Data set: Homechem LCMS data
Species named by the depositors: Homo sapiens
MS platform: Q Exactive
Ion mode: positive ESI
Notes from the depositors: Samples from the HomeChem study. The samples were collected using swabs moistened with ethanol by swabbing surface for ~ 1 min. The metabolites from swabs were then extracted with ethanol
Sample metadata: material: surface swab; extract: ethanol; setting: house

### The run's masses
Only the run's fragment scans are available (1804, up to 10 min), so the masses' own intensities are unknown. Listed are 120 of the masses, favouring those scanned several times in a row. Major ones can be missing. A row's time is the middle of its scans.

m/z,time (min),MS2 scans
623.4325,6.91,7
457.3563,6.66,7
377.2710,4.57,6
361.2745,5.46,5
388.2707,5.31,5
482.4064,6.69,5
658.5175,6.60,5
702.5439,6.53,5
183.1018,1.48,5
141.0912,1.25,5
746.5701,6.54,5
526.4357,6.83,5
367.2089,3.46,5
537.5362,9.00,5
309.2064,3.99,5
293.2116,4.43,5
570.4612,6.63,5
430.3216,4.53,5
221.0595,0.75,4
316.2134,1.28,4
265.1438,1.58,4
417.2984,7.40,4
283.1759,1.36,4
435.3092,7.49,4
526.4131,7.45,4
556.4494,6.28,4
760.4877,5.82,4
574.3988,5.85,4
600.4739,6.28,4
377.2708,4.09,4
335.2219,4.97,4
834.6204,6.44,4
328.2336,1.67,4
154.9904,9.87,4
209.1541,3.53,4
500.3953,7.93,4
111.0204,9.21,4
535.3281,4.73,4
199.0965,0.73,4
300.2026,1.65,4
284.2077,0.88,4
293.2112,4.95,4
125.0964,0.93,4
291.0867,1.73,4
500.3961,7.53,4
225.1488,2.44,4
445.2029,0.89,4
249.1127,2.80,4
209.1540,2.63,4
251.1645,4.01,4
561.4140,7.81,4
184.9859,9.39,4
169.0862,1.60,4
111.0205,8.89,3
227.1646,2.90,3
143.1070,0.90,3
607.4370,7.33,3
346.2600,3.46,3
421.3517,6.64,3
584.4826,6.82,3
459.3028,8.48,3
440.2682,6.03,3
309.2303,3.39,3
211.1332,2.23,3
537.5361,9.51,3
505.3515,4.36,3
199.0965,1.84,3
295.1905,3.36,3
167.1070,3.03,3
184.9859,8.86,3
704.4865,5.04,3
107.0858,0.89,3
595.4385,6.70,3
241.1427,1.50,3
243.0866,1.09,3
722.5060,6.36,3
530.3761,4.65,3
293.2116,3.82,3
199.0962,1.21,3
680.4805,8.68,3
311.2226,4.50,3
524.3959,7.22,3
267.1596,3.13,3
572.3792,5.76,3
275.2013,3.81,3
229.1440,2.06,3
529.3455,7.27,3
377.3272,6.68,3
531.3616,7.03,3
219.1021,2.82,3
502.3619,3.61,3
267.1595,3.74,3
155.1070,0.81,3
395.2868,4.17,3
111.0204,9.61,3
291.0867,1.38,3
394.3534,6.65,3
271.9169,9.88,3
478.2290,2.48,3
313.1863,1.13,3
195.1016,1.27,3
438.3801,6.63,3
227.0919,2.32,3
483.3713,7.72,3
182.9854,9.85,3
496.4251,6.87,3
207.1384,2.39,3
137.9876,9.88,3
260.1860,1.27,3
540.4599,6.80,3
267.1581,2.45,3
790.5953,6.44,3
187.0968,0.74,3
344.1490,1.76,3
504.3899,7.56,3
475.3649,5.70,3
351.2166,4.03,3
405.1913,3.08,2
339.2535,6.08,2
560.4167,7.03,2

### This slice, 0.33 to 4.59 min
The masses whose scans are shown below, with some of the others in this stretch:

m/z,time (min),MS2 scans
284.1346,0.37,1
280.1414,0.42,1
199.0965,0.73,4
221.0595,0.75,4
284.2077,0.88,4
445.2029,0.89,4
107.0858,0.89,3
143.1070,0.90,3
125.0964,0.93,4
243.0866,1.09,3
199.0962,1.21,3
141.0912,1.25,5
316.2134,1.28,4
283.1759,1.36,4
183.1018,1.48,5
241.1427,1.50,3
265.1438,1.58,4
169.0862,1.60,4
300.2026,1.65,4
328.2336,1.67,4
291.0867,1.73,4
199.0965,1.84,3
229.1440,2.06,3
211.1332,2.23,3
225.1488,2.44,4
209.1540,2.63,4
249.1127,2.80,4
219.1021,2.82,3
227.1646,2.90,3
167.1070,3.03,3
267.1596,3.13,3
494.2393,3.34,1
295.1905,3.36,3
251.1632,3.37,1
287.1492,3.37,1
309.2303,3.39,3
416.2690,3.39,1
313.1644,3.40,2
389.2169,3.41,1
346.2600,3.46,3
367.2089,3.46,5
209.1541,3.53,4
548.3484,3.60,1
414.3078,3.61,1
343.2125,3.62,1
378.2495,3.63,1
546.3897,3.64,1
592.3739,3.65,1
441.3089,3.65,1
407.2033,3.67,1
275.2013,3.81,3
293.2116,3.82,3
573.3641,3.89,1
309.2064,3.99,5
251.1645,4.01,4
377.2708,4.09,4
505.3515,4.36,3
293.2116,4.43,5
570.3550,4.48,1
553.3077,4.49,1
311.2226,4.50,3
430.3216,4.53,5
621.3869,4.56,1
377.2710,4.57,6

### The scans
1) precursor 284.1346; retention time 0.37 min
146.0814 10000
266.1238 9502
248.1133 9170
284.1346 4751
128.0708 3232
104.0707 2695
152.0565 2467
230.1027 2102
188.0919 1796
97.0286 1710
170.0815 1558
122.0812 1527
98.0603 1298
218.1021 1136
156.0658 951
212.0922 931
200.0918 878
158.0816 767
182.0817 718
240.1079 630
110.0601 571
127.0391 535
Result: C10H21NO8, [M+H]+: O=CC(NCC(O)C(O)CO)C(O)C(O)C(O)CO or an isomer (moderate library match).
Assigned peaks:
97.0286 = C5H5O2+
98.0603 = C5H8NO+
104.0707 = C4H10NO2+
110.0601 = C6H8NO+
122.0812 = C4H12NO3+
127.0391 = C6H7O3+
128.0708 = C6H10NO2+
146.0814 = C6H12NO3+
156.0658 = C7H10NO3+
158.0816 = C7H12NO3+
170.0815 = C8H12NO3+
182.0817 = C9H12NO3+
188.0919 = C8H14NO4+
200.0918 = C9H14NO4+
212.0922 = C10H14NO4+
218.1021 = C9H16NO5+
230.1027 = C10H16NO5+ (3 H2O lost)
248.1133 = C10H18NO6+ (2 H2O lost)
266.1238 = C10H20NO7+ (H2O lost)
284.1346 = C10H22NO8+ (precursor)

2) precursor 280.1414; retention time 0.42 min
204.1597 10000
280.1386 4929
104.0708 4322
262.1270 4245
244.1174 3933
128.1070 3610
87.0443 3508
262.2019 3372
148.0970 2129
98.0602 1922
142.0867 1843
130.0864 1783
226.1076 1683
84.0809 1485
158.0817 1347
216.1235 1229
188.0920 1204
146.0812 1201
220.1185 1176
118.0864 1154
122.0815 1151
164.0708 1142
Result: Low-mass fragments fit 158.0817 C7H12NO3+, 148.0970 C6H14NO3+, 146.0812 C6H12NO3+, 142.0867 C7H12NO2+, 130.0864 C6H12NO2+, 128.1070 C7H14NO+, 122.0815 C4H12NO3+, 118.0864 C5H12NO2+, 104.0708 C4H10NO2+, 98.0602 C5H8NO+, 87.0443 C4H7O2+, 84.0809 C5H10N+. No confident formula. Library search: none.

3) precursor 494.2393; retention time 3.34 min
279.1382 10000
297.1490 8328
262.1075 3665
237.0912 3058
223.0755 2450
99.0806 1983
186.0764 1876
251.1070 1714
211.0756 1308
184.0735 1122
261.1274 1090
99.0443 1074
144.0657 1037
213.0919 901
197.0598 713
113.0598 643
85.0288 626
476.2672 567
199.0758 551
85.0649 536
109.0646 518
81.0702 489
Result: The ion is C25H36NO9+.
Assigned peaks:
81.0702 = C6H9+
85.0288 = C4H5O2+
85.0649 = C5H9O+
99.0443 = C5H7O2+
99.0806 = C6H11O+
109.0646 = C7H9O+
113.0598 = C6H9O2+
186.0764 = C8H12NO4+
197.0598 = C13H9O2+
199.0758 = C13H11O2+
211.0756 = C14H11O2+
213.0919 = C14H13O2+
223.0755 = C15H11O2+
237.0912 = C16H13O2+
251.1070 = C17H15O2+
261.1274 = C19H17O+
262.1075 = C14H16NO4+
297.1490 = C19H21O3+

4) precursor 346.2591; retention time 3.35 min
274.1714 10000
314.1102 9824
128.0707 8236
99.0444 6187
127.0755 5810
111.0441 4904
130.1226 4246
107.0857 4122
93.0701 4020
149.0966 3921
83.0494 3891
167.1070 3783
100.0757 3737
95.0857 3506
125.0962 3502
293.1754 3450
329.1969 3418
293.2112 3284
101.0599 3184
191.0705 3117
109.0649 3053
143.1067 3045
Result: Ion formula probably C18H36NO5+.
Assigned peaks:
83.0494 = C5H7O+
93.0701 = C7H9+
95.0857 = C7H11+
99.0444 = C5H7O2+
101.0599 = C5H9O2+
107.0857 = C8H11+
109.0649 = C7H9O+
111.0441 = C6H7O2+
127.0755 = C7H11O2+
143.1067 = C8H15O2+
149.0966 = C10H13O+
167.1070 = C10H15O2+
293.2112 = C18H29O3+ (2 H2O + NH3 lost)

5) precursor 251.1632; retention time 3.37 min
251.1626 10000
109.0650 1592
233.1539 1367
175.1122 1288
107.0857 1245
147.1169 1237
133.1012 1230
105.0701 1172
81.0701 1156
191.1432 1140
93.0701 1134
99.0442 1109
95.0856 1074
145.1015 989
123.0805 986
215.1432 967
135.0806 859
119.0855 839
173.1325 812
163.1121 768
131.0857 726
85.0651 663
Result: Low-mass fragments fit 173.1325 C13H17+, 163.1121 C11H15O+, 147.1169 C11H15+, 145.1015 C11H13+, 135.0806 C9H11O+, 133.1012 C10H13+, 131.0857 C10H11+, 123.0805 C8H11O+, 119.0855 C9H11+, 109.0650 C7H9O+, 107.0857 C8H11+, 105.0701 C8H9+, 99.0442 C5H7O2+, 95.0856 C7H11+, 93.0701 C7H9+, 85.0651 C5H9O+, 81.0701 C6H9+. No confident formula. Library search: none.

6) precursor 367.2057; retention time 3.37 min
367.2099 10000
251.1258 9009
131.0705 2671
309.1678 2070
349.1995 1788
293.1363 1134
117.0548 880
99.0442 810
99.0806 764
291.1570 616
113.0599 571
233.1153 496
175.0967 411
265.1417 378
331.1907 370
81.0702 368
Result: Low-mass fragments fit 131.0705 C6H11O3+, 117.0548 C5H9O3+, 113.0599 C6H9O2+, 99.0806 C6H11O+, 99.0442 C5H7O2+. No confident formula. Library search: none.

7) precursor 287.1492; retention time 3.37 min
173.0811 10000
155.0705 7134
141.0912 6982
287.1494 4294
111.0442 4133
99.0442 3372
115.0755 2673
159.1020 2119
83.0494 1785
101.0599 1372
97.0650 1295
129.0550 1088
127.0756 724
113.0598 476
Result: Ion formula probably C14H23O6+.
Assigned peaks:
83.0494 = C5H7O+
97.0650 = C6H9O+
99.0442 = C5H7O2+
101.0599 = C5H9O2+
111.0442 = C6H7O2+
113.0598 = C6H9O2+
115.0755 = C6H11O2+
127.0756 = C7H11O2+
129.0550 = C6H9O3+
141.0912 = C8H13O2+
155.0705 = C8H11O3+
159.1020 = C8H15O3+
173.0811 = C8H13O4+
287.1494 = C14H23O6+ (precursor)

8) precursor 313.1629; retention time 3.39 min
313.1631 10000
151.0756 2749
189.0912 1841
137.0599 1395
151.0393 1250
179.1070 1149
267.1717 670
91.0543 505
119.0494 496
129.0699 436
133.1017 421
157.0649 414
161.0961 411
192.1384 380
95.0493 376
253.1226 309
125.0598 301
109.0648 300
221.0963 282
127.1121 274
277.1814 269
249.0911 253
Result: Ion formula probably C14H26NaO6+. The call may need more than this one scan.
Assigned peaks:
91.0543 = C7H7+
95.0493 = C6H7O+
109.0648 = C7H9O+
119.0494 = C8H7O+
125.0598 = C7H9O2+
127.1121 = C8H15O+
129.0699 = C10H9+
133.1017 = C10H13+
137.0599 = C8H9O2+
151.0393 = C8H7O3+
151.0756 = C9H11O2+
157.0649 = C11H9O+
161.0961 = C11H13O+
179.1070 = C11H15O2+
189.0912 = C12H13O2+
313.1631 = C14H26NaO6+ (precursor)

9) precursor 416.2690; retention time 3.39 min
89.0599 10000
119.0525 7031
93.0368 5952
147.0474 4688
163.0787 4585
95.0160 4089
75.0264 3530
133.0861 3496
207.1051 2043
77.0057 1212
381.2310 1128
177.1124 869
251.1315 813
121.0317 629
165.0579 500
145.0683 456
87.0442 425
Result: Mass differences fit H2O + NH3 to 381.2310. Low-mass fragments fit 133.0861 C6H13O3+, 89.0599 C4H9O2+. Commonly read as 133.0861 (polyethylene glycol unit), 89.0599 (polyethylene glycol unit), though other structures fit. No confident formula. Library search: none.

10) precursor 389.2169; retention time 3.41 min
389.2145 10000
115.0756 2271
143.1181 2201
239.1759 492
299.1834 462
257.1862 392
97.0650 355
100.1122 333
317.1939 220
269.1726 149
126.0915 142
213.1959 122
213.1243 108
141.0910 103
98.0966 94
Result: Ion formula probably C15H29N6O6+. This scan alone may not settle the call.
Assigned peaks:
97.0650 = C6H9O+
98.0966 = C6H12N+
100.1122 = C6H14N+
115.0756 = C6H11O2+
126.0915 = C7H12NO+
141.0910 = C8H13O2+
143.1181 = C7H15N2O+
213.1243 = C10H17N2O3+
213.1959 = C12H25N2O+
239.1759 = C13H23N2O2+
257.1862 = C13H25N2O3+
269.1726 = C11H21N6O2+
299.1834 = C12H23N6O3+ (C3H6O3 lost)
317.1939 = C12H25N6O4+ (C3H4O2 lost)
389.2145 = C15H29N6O6+ (precursor)

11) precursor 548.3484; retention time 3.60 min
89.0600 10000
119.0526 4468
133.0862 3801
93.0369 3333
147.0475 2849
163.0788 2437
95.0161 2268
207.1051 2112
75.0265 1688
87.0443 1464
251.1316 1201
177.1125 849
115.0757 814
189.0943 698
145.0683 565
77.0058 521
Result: Low-mass fragments fit 133.0862 C6H13O3+, 115.0757 C6H11O2+, 89.0600 C4H9O2+, 87.0443 C4H7O2+. Commonly read as 133.0862 (polyethylene glycol unit), 89.0600 (polyethylene glycol unit), though other structures fit. No confident formula. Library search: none.

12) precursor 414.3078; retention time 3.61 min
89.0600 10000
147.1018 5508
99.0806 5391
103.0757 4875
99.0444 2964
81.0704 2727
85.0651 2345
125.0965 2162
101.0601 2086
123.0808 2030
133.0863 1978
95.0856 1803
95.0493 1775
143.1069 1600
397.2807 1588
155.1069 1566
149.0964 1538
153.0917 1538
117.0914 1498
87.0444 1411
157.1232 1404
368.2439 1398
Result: Ion C19H44NO8+, likely [M+NH4]+ of C19H40O8; structure open. This scan alone may not settle the call.
Assigned peaks:
81.0704 = C6H9+
85.0651 = C5H9O+
87.0444 = C4H7O2+
89.0600 = C4H9O2+
95.0493 = C6H7O+
95.0856 = C7H11+
99.0444 = C5H7O2+
99.0806 = C6H11O+
101.0601 = C5H9O2+
103.0757 = C5H11O2+
117.0914 = C6H13O2+
123.0808 = C8H11O+
133.0863 = C6H13O3+
143.1069 = C8H15O2+
147.1018 = C7H15O3+
149.0964 = C10H13O+
153.0917 = C9H13O2+
155.1069 = C9H15O2+
157.1232 = C9H17O2+
397.2807 = C19H41O8+ (NH3 lost)

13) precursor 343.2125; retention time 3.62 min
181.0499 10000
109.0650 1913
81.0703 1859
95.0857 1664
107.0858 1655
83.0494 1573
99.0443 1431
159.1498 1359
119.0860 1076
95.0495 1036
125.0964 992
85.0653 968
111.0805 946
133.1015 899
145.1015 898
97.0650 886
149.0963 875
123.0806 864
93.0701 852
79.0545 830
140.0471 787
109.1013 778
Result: Ion formula probably C18H31O6+.
Assigned peaks:
79.0545 = C6H7+
81.0703 = C6H9+
83.0494 = C5H7O+
85.0653 = C5H9O+
93.0701 = C7H9+
95.0495 = C6H7O+
95.0857 = C7H11+
97.0650 = C6H9O+
99.0443 = C5H7O2+
107.0858 = C8H11+
109.0650 = C7H9O+
109.1013 = C8H13+
111.0805 = C7H11O+
119.0860 = C9H11+
123.0806 = C8H11O+
133.1015 = C10H13+
145.1015 = C11H13+
149.0963 = C10H13O+
181.0499 = C9H9O4+

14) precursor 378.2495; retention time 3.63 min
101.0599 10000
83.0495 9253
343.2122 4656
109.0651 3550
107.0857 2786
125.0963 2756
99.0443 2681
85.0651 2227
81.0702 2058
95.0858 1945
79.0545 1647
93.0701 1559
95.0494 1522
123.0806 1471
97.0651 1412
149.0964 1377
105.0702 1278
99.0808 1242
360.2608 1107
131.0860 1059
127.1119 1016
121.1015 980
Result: Ion C18H36NO7+, likely [M+NH4]+ of C18H32O7; structure open.
Assigned peaks:
79.0545 = C6H7+
81.0702 = C6H9+
83.0495 = C5H7O+
85.0651 = C5H9O+
93.0701 = C7H9+
95.0494 = C6H7O+
95.0858 = C7H11+
97.0651 = C6H9O+
99.0443 = C5H7O2+
99.0808 = C6H11O+
101.0599 = C5H9O2+
105.0702 = C8H9+
107.0857 = C8H11+
109.0651 = C7H9O+
123.0806 = C8H11O+
127.1119 = C8H15O+
131.0860 = C10H11+
149.0964 = C10H13O+
343.2122 = C18H31O6+ (H2O + NH3 lost)

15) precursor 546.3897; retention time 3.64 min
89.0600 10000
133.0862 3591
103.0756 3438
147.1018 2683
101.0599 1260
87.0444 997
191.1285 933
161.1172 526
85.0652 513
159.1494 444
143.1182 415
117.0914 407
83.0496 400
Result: Low-mass fragments fit 161.1172 C8H17O3+, 147.1018 C7H15O3+, 133.0862 C6H13O3+, 103.0756 C5H11O2+, 101.0599 C5H9O2+, 89.0600 C4H9O2+, 87.0444 C4H7O2+, 85.0652 C5H9O+. Commonly read as 133.0862 (polyethylene glycol unit), 89.0600 (polyethylene glycol unit), though other structures fit. No confident formula. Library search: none.

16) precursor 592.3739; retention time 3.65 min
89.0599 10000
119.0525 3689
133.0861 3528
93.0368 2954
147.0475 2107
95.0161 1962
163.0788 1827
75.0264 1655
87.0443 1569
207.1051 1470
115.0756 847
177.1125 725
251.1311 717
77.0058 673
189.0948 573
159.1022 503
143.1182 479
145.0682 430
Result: Ion formula probably C30H50N5O7+. The call may need more than this one scan.
Assigned peaks:
87.0443 = C4H7O2+
115.0756 = C6H11O2+
143.1182 = C7H15N2O+
159.1022 = C8H15O3+
207.1051 = C15H13N+•

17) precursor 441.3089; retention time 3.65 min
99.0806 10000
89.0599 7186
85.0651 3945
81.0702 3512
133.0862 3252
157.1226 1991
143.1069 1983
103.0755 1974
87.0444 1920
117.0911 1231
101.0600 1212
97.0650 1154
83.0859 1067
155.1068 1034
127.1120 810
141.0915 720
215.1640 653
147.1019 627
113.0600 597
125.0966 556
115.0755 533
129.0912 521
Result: Ion formula probably C21H45O9+.
Assigned peaks:
81.0702 = C6H9+
83.0859 = C6H11+
85.0651 = C5H9O+
87.0444 = C4H7O2+
89.0599 = C4H9O2+
97.0650 = C6H9O+
99.0806 = C6H11O+
101.0600 = C5H9O2+
103.0755 = C5H11O2+
113.0600 = C6H9O2+
115.0755 = C6H11O2+
117.0911 = C6H13O2+
127.1120 = C8H15O+
129.0912 = C7H13O2+
133.0862 = C6H13O3+
141.0915 = C8H13O2+
143.1069 = C8H15O2+
147.1019 = C7H15O3+
155.1068 = C9H15O2+
157.1226 = C9H17O2+
215.1640 = C12H23O3+

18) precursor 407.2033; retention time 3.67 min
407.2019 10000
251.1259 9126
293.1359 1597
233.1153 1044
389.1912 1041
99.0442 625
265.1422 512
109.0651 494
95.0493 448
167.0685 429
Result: Low-mass fragments fit 109.0651 C7H9O+, 99.0442 C5H7O2+. No confident formula. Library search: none.

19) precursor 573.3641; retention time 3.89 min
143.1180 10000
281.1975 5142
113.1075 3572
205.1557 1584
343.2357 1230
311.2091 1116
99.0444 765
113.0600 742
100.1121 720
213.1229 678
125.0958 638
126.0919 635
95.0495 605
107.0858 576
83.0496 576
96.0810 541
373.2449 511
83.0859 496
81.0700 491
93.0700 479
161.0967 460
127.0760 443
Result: Low-mass fragments fit 143.1180 C7H15N2O+, 126.0919 C7H12NO+, 113.1075 C6H13N2+, 113.0600 C6H9O2+, 107.0858 C8H11+, 100.1121 C6H14N+, 99.0444 C5H7O2+, 96.0810 C6H10N+, 95.0495 C6H7O+, 83.0496 C5H7O+. No confident formula. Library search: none.

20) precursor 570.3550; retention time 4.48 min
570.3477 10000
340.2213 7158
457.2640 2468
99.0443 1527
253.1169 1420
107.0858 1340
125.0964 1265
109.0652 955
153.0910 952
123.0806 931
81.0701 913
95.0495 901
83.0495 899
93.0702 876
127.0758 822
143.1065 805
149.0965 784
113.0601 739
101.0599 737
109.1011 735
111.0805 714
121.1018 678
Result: Low-mass fragments fit 149.0965 C10H13O+, 127.0758 C7H11O2+, 123.0806 C8H11O+, 113.0601 C6H9O2+, 111.0805 C7H11O+, 109.1011 C8H13+, 109.0652 C7H9O+, 107.0858 C8H11+, 101.0599 C5H9O2+, 99.0443 C5H7O2+, 95.0495 C6H7O+, 93.0702 C7H9+, 83.0495 C5H7O+, 81.0701 C6H9+. No confident formula. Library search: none.

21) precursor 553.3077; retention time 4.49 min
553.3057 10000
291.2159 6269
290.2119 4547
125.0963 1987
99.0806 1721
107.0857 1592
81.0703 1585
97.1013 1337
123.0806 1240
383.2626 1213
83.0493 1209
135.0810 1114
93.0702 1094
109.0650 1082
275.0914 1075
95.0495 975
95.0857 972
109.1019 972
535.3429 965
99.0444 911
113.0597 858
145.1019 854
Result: Low-mass fragments fit 145.1019 C11H13+, 135.0810 C9H11O+, 123.0806 C8H11O+, 113.0597 C6H9O2+, 109.1019 C8H13+, 109.0650 C7H9O+, 107.0857 C8H11+, 99.0806 C6H11O+, 99.0444 C5H7O2+, 97.1013 C7H13+, 95.0857 C7H11+, 95.0495 C6H7O+, 93.0702 C7H9+, 83.0493 C5H7O+, 81.0703 C6H9+. No confident formula. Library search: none.

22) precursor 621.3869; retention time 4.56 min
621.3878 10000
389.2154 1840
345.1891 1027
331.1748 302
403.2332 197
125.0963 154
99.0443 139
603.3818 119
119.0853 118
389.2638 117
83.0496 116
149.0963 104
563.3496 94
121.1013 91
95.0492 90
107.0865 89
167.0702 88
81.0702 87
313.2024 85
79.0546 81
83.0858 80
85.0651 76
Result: Low-mass fragments fit 149.0963 C10H13O+, 119.0853 C9H11+, 99.0443 C5H7O2+, 83.0496 C5H7O+. Formula candidates: C32H53N4O8+ 0.15. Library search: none.

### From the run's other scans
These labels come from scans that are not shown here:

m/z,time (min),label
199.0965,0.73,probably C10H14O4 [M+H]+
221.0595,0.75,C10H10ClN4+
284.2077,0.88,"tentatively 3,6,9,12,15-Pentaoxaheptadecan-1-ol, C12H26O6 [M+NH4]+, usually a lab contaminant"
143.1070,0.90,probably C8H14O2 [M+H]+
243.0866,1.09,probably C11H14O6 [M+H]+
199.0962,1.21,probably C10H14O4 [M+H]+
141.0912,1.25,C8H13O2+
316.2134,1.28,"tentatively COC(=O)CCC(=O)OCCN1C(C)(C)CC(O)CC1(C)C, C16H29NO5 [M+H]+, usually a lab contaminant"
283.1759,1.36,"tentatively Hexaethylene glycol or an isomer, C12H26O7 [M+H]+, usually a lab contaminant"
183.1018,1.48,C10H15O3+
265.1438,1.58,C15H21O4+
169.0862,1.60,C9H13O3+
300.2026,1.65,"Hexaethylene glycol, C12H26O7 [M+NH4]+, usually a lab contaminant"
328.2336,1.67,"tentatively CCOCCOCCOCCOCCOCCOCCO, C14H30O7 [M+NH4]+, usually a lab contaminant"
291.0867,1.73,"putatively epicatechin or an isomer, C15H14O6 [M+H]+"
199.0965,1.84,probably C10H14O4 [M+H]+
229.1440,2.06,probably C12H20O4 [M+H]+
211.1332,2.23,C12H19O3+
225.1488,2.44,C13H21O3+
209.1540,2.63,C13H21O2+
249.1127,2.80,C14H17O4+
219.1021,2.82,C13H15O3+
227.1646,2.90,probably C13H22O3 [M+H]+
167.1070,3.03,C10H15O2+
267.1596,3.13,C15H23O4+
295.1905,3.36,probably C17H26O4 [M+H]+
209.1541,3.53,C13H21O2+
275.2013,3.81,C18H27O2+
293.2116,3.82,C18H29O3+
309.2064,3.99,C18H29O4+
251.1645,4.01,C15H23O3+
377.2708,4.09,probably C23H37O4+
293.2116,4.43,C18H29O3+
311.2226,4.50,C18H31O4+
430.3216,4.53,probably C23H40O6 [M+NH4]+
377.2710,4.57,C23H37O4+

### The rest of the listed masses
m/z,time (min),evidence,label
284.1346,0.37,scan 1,"tentatively O=CC(NCC(O)C(O)CO)C(O)C(O)C(O)CO or an isomer, C10H21NO8 [M+H]+"
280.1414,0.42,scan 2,unknown
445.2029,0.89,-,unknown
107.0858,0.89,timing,probably [M+H-2H2O]+ of the molecule that gives 143.1070 (C8H14O2)
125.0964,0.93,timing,probably [M+H-H2O]+ of the molecule that gives 143.1070 (C8H14O2)
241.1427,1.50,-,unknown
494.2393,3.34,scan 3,C25H36NO9+
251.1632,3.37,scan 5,unknown
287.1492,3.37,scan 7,tentatively C14H23O6+
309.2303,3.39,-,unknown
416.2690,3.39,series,"likely an ethoxylated polymer, in a series with steps of C2H4O"
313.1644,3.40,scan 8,tentatively C14H26NaO6+
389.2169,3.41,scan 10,tentatively C15H29N6O6+
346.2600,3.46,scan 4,tentatively C18H36NO5+
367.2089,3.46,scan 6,unknown
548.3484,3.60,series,"likely an ethoxylated polymer, in a series with steps of C2H4O"
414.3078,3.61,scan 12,probably C19H40O8 [M+NH4]+
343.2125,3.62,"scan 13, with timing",probably [M+H-H2O]+ of the molecule that gives 378.2495 (C18H32O7)
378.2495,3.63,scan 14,probably C18H32O7 [M+NH4]+
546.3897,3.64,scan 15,unknown
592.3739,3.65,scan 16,tentatively C30H50N5O7+
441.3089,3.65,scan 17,tentatively C21H45O9+
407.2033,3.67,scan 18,unknown
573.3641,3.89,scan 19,unknown
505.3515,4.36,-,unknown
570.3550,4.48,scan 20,unknown
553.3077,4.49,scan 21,unknown
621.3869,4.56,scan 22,unknown

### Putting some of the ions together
- At 0.90 min, 3 masses probably come from one molecule, C8H14O2: 143.1070 [M+H]+, 125.0964 [M+H-H2O]+ and 107.0858 [M+H-2H2O]+.
- At 3.63 min, 2 masses probably come from one molecule, C18H32O7: 378.2495 [M+NH4]+ and 343.2125 [M+H-H2O]+.